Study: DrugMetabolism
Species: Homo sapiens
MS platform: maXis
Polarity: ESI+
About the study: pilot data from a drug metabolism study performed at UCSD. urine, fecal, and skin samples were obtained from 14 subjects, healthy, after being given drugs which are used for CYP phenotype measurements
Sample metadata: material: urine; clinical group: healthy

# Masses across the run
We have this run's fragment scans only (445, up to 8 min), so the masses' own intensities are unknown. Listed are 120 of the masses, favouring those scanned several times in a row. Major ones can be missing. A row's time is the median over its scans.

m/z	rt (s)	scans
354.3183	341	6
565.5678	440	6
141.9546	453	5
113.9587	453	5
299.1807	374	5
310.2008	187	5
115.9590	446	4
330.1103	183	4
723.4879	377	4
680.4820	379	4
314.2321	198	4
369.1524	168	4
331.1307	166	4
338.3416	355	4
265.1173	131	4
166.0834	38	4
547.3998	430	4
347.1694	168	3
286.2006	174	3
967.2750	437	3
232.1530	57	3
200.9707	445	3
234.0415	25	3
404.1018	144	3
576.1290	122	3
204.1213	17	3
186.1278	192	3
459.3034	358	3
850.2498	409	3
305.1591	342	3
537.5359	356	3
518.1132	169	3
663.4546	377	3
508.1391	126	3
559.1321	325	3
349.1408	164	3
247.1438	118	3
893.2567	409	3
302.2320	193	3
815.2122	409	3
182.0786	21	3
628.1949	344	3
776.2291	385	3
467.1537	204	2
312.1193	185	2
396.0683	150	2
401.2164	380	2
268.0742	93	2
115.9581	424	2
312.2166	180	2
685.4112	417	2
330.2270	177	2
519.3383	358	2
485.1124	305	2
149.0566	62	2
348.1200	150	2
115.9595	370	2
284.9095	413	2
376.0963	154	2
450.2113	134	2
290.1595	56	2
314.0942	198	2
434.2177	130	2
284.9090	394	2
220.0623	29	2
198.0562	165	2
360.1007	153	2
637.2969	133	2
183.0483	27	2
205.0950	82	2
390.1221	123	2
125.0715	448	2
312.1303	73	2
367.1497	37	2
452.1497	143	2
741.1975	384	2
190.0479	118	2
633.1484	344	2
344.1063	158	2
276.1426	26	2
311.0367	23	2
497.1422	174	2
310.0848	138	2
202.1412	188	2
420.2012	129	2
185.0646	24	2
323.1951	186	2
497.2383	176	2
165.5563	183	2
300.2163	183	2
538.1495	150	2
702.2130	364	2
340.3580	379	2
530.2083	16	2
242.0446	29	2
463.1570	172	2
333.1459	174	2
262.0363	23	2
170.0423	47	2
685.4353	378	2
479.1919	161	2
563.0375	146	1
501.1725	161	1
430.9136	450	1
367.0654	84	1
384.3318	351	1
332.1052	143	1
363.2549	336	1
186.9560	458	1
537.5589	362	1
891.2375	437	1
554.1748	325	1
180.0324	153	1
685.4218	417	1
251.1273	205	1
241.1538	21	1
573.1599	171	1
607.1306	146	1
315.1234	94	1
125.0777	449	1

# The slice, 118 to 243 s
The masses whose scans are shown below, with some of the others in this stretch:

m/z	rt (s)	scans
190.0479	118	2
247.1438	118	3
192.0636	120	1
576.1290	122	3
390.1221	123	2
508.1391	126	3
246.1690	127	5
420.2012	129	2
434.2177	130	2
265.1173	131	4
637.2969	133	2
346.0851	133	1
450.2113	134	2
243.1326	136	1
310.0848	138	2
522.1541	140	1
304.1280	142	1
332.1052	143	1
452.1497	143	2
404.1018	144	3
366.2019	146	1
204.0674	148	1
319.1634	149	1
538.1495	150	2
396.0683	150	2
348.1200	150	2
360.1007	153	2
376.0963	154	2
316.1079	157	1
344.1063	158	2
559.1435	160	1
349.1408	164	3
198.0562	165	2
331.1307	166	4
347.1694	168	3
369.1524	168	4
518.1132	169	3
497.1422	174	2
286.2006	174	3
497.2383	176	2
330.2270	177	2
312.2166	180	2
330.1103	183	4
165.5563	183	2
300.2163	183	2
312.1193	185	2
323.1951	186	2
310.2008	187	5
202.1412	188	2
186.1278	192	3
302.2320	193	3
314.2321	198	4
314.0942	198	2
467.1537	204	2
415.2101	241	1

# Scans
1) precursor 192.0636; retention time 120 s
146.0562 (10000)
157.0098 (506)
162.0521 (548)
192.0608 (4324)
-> Ion formula C10H10NO3+; adduct and structure open. This scan alone may not settle the call.

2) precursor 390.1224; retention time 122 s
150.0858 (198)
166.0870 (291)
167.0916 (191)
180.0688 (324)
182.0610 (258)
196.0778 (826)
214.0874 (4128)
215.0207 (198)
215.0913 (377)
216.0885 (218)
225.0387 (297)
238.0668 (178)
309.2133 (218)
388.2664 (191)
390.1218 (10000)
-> Likely formula C16H24NO8S ([M]+, ion C16H24NO8S+). This scan alone may not settle the call.
Structure candidates for C16H24NO8S [M]+, most likely first: COc1cc(C=CC(=O)OCC[N+](C)(C)C)cc(OC)c1OS(=O)(=O)O (in silico), p=0.12 | something else, p=0.88
Peaks: m/z 166.0870 C9H12NO2+ | m/z 167.0916 C6H15O5+ | m/z 180.0688 C6H14NO3S+ | m/z 196.0778 C10H14NOS+ | m/z 214.0874 C10H16NO2S+ | m/z 215.0207 C5H11O7S+ | m/z 225.0387 C10H9O6+ | m/z 238.0668 C15H12NS+ | m/z 390.1218 precursor

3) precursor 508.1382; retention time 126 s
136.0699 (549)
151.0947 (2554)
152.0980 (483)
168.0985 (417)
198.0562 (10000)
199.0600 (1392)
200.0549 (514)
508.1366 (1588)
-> Ion formula probably C22H26N3O9S+.
Structure candidates for C22H25N3O9S [M+H]+, most likely first: COc1c(C)cnc(CS(=O)c2nc3ccc(OC4OC(C(=O)O)C(O)C(O)C4O)cc3[nH]2)c1C (in silico), p=0.14 | something else, p=0.86
Peaks: m/z 136.0699 C3H10N3O3+ | m/z 151.0947 C6H15O4+ | m/z 168.0985 C4H14N3O4+ | m/z 198.0562 C9H12NO2S+ | m/z 200.0549 C8H10NO5+ | m/z 508.1366 precursor

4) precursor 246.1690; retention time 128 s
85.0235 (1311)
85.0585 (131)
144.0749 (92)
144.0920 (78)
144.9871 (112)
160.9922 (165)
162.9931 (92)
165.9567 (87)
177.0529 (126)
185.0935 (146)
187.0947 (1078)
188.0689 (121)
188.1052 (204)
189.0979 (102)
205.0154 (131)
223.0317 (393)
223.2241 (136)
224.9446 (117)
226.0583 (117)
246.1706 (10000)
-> Ion formula C12H24NO4+; adduct and structure open. This scan alone may not settle the call.

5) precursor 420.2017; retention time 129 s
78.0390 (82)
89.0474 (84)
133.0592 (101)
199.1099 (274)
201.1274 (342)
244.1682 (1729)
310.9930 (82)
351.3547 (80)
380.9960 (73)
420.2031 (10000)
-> Tentatively O=C(O)C1OC(Oc2ccc3c(c2)C24CCCCC2C(C3)NCC4)C(O)C(O)C1O or a related isomer (C22H29NO7, [M+H]+).
Peaks: m/z 199.1099 C14H15O+ | m/z 201.1274 C14H17O+ | m/z 244.1682 C16H22NO+ | m/z 420.2031 precursor

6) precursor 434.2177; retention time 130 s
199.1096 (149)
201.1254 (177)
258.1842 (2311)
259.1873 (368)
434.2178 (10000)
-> Tentatively dextrorphan O-glucuronide, CN1CCC23CCCCC2C1Cc1ccc(OC2OC(C(=O)O)C(O)C(O)C2O)cc13 or a related isomer (C23H31NO7, [M+H]+).
Peaks: m/z 199.1096 C14H15O+ | m/z 201.1254 C14H17O+ | m/z 258.1842 C17H24NO+ | m/z 434.2178 precursor

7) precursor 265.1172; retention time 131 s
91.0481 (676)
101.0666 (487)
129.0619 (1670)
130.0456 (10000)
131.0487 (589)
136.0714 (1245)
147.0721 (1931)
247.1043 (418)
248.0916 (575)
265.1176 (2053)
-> Phenylacetylglutamine, NC(=O)CCC(NC(=O)Cc1ccccc1)C(=O)O; C13H16N2O4, [M+H]+. No standard was run. Some main peaks are unassigned, so the spectrum may be mixed.

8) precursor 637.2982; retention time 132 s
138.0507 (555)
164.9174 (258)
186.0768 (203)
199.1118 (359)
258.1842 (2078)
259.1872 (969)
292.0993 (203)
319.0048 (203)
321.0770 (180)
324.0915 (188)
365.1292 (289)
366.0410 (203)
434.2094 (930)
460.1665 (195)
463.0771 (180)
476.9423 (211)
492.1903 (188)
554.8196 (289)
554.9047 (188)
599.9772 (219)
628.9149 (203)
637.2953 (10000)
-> Likely formula C31H44N2O12 ([M+H]+, ion C31H45N2O12+). Class: Morphinans. This scan alone may not settle the call.
Peaks: m/z 186.0768 C8H12NO4+ | m/z 199.1118 C14H15O+ | m/z 258.1842 C17H24NO+ | m/z 292.0993 C11H18NO8+ | m/z 324.0915 C11H18NO10+ | m/z 366.0410 C15H12NO10+ | m/z 637.2953 precursor

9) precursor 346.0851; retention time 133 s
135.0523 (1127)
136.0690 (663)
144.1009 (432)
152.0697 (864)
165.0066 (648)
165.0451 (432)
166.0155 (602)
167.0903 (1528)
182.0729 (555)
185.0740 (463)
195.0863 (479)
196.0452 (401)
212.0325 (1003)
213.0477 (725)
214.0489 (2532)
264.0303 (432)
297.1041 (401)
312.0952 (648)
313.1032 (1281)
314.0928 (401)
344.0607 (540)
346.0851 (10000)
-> Likely formula C16H15N3O4S ([M+H]+, ion C16H16N3O4S+). This scan alone may not settle the call.
Structure candidates for C16H15N3O4S [M+H]+, most likely first: COc1c(C(=O)O)cnc(CSc2nc3ccc(O)cc3[nH]2)c1C (in silico), p=0.17 | something else, p=0.83
Peaks: m/z 152.0697 C8H10NO2+ | m/z 166.0155 C4H8NO4S+ | m/z 182.0729 C8H12N3S+ | m/z 213.0477 C12H9N2S+ | m/z 214.0489 C12H8NO3+ | m/z 264.0303 C12H10NO4S+ loss of C4H6N2 | m/z 312.0952 C16H14N3O4+ loss of H2S | m/z 346.0851 precursor

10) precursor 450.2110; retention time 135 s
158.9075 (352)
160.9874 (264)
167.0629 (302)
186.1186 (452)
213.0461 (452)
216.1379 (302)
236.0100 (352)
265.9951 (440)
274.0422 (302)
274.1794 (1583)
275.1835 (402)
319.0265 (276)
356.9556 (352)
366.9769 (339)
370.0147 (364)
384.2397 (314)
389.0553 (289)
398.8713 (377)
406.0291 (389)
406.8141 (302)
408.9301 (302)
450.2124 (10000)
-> Ion formula probably C23H32NO8+. This scan alone may not settle the call.

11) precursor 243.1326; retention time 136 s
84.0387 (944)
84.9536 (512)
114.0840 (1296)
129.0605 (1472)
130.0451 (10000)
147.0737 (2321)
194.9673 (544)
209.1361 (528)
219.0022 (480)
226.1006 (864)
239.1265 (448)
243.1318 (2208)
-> Likely formula C11H18N2O4 ([M+H]+, ion C11H19N2O4+). Some main peaks are unassigned, so the spectrum may be mixed.

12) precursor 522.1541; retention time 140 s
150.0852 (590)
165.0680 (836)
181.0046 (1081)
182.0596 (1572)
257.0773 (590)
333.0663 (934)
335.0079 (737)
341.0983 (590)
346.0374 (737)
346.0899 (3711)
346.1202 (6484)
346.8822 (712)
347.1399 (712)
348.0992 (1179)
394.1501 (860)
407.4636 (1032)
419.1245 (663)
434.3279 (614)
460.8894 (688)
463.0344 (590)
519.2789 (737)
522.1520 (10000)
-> Likely formula C23H27N3O9S ([M+H]+, ion C23H28N3O9S+). This scan alone may not settle the call.
Peaks: m/z 150.0852 C4H12N3O3+ | m/z 181.0046 C7H5N2O2S+ | m/z 346.0374 C16H12NO6S+ | m/z 346.1202 C17H20N3O3S+ | m/z 394.1501 C19H24NO8+ | m/z 522.1520 precursor

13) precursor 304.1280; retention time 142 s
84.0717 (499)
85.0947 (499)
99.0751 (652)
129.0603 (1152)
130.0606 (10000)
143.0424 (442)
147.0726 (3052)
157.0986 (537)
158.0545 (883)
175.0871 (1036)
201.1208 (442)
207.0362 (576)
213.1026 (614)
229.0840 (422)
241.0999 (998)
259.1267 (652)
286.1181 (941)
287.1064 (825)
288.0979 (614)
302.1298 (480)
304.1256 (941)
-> Tentatively indol-3-ylacetylglutamine, NC(=O)CCC(NC(=O)Cc1c[nH]c2ccccc12)C(=O)O (C15H17N3O4, [M+H]+).
Structure candidates for C15H17N3O4 [M+H]+, most likely first: indol-3-ylacetylglutamine, NC(=O)CCC(NC(=O)Cc1c[nH]c2ccccc12)C(=O)O, p=0.62 | NC(=O)CCC(NC(=O)Cc1cc2ccccc2[nH]1)C(=O)O, p=0.05 | something else, p=0.33
Peaks: m/z 130.0606 C4H8N3O2+ | m/z 158.0545 C5H8N3O3+ | m/z 175.0871 C10H11N2O+ | m/z 213.1026 C13H13N2O+ loss of C2H5NO3 | m/z 229.0840 C14H13O3+ loss of CH5N3O | m/z 286.1181 C15H16N3O3+ loss of H2O | m/z 288.0979 C14H14N3O4+ loss of CH4 | m/z 304.1256 precursor

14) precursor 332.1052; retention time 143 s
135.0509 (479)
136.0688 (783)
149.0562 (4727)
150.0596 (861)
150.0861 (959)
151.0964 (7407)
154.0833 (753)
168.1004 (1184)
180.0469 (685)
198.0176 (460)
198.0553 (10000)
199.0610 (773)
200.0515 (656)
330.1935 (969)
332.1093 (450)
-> [M+H]+ of C16H17N3O3S, probably COc1c(C)cnc(CS(=O)c2nc3ccc(O)cc3[nH]2)c1C.
Structure candidates for C16H17N3O3S [M+H]+, most likely first: COc1c(C)cnc(CS(=O)c2nc3ccc(O)cc3[nH]2)c1C, p=0.71 | COc1c(C)cnc(CS(=O)c2nc3c([nH]2)C=CCC3=O)c1C, p=0.03 | something else, p=0.26
Peaks: m/z 150.0861 C4H12N3O3+ | m/z 168.1004 C9H14NO2+ | m/z 180.0469 C9H10NOS+ | m/z 200.0515 C12H10NS+

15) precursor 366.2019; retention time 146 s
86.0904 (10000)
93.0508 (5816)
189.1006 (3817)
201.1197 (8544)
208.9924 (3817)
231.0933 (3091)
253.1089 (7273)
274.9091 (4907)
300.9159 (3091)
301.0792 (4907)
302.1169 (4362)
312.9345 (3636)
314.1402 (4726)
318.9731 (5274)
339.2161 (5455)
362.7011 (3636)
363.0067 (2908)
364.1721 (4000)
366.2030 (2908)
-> Ion formula C18H28N3O5+; adduct and structure open. This scan alone may not settle the call.

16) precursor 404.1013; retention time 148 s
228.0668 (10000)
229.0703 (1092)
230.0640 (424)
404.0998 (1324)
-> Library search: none. Formula: undetermined. Neutral losses: C6H8O6 to 228.0668.

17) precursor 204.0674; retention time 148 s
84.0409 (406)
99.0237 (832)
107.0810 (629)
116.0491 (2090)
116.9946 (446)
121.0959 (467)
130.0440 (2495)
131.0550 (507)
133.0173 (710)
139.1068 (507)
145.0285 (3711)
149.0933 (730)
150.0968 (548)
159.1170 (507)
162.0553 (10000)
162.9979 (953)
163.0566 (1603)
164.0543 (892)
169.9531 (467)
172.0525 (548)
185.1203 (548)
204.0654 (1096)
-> Likely formula C11H9NO3 ([M+H]+, ion C11H10NO3+).
Peaks: m/z 116.0491 C8H6N+ loss of C3H4O3 | m/z 145.0285 C9H5O2+ loss of C2H5NO | m/z 162.0553 C9H8NO2+ loss of C2H2O | m/z 204.0654 precursor

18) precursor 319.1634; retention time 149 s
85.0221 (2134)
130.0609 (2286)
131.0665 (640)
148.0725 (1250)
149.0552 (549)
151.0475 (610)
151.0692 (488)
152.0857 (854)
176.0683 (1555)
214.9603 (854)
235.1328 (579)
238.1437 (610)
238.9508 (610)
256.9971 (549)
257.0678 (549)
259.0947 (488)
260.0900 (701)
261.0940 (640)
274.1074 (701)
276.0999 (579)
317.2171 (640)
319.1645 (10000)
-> Likely formula C17H22N2O4 ([M+H]+, ion C17H23N2O4+). This scan alone may not settle the call.
Structure candidates for C17H22N2O4 [M+H]+, most likely first: C[N+](C)(C)CC(CC(=O)[O-])OC(=O)Cc1c[nH]c2ccccc12, p=0.31 | something else, p=0.69
Peaks: m/z 149.0552 C4H9N2O4+ | m/z 151.0692 C4H11N2O4+ | m/z 176.0683 C10H10NO2+ | m/z 235.1328 C14H19O3+ loss of C3H4N2O | m/z 238.1437 C13H20NO3+ loss of C4H3NO | m/z 259.0947 C15H15O4+ loss of C2H8N2 | m/z 260.0900 C14H14NO4+ loss of C3H9N | m/z 274.1074 C15H16NO4+ loss of C2H7N | m/z 319.1645 precursor

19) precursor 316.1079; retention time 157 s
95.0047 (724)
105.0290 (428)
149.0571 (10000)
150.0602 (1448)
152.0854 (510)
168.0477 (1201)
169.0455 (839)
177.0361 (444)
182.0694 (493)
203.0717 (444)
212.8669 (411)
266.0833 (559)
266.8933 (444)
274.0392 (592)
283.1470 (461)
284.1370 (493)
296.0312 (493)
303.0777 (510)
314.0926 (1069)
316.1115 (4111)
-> Likely formula C16H17N3O2S ([M+H]+, ion C16H18N3O2S+). This scan alone may not settle the call.
Peaks: m/z 168.0477 C8H10NOS+ | m/z 177.0361 C10H9OS+ | m/z 182.0694 C11H8N3+ | m/z 284.1370 C16H18N3O2+ loss of S | m/z 316.1115 precursor

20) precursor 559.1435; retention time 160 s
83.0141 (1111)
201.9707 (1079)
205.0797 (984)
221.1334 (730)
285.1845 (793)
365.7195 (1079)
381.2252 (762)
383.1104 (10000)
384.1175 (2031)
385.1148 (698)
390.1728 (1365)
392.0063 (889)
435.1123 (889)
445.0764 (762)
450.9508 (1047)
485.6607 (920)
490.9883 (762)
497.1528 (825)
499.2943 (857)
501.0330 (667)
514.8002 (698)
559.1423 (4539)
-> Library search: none. Formula: undetermined. Neutral losses: C6H8O6 to 383.1104. Fragments with one fitting formula: 83.0141 C4H3O2+.

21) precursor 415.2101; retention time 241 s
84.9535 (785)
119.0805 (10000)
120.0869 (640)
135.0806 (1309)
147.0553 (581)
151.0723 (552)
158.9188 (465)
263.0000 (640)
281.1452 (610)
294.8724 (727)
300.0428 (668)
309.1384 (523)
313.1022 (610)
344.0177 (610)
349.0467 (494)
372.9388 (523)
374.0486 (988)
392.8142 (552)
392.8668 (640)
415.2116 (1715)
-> Ion formula probably C24H31O6+. Some main peaks are unassigned, so the spectrum may be mixed.

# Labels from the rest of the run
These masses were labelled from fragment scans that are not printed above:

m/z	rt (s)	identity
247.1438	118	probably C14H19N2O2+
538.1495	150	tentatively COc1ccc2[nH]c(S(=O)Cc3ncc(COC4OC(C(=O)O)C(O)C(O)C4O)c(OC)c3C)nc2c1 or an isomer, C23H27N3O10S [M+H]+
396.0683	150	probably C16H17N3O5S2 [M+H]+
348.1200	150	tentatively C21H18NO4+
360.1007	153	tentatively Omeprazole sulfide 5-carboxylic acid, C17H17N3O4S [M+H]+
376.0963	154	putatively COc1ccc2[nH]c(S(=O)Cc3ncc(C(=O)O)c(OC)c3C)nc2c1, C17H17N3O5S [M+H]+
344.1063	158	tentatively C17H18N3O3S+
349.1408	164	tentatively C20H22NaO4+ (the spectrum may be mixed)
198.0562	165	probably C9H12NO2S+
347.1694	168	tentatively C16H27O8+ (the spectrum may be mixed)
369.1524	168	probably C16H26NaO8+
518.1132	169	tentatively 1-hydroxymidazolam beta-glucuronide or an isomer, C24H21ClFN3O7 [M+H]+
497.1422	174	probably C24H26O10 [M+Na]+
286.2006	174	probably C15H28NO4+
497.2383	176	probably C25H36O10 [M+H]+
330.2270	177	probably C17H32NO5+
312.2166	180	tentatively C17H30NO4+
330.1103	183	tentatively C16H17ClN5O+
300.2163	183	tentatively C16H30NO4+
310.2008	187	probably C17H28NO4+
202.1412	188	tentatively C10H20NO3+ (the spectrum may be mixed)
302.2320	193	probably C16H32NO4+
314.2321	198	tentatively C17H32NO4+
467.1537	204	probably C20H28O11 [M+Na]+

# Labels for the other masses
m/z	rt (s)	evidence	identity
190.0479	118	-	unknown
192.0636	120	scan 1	probably C10H10NO3+
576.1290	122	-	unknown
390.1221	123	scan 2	probably C16H24NO8S [M]+
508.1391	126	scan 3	tentatively C22H26N3O9S+
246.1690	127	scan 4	probably C12H24NO4+
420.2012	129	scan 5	tentatively O=C(O)C1OC(Oc2ccc3c(c2)C24CCCCC2C(C3)NCC4)C(O)C(O)C1O or an isomer, C22H29NO7 [M+H]+
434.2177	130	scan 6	tentatively dextrorphan O-glucuronide or an isomer, C23H31NO7 [M+H]+
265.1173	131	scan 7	likely Phenylacetylglutamine, C13H16N2O4 [M+H]+ (the spectrum may be mixed)
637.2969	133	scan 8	probably C31H44N2O12 [M+H]+
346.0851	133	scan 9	probably C16H15N3O4S [M+H]+
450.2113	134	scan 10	tentatively C23H32NO8+
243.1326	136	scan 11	probably C11H18N2O4 [M+H]+ (the spectrum may be mixed)
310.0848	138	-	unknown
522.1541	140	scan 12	probably C23H27N3O9S [M+H]+
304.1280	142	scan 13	tentatively indol-3-ylacetylglutamine, C15H17N3O4 [M+H]+
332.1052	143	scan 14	likely COc1c(C)cnc(CS(=O)c2nc3ccc(O)cc3[nH]2)c1C, C16H17N3O3S [M+H]+
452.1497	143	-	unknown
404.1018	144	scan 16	unknown
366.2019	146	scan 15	probably C18H28N3O5+
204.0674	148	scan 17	probably C11H9NO3 [M+H]+
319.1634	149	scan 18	probably C17H22N2O4 [M+H]+
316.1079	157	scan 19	probably C16H17N3O2S [M+H]+
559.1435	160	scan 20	unknown
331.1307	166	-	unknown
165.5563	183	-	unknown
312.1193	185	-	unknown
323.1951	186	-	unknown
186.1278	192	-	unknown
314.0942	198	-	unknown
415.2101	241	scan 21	tentatively C24H31O6+ (the spectrum may be mixed)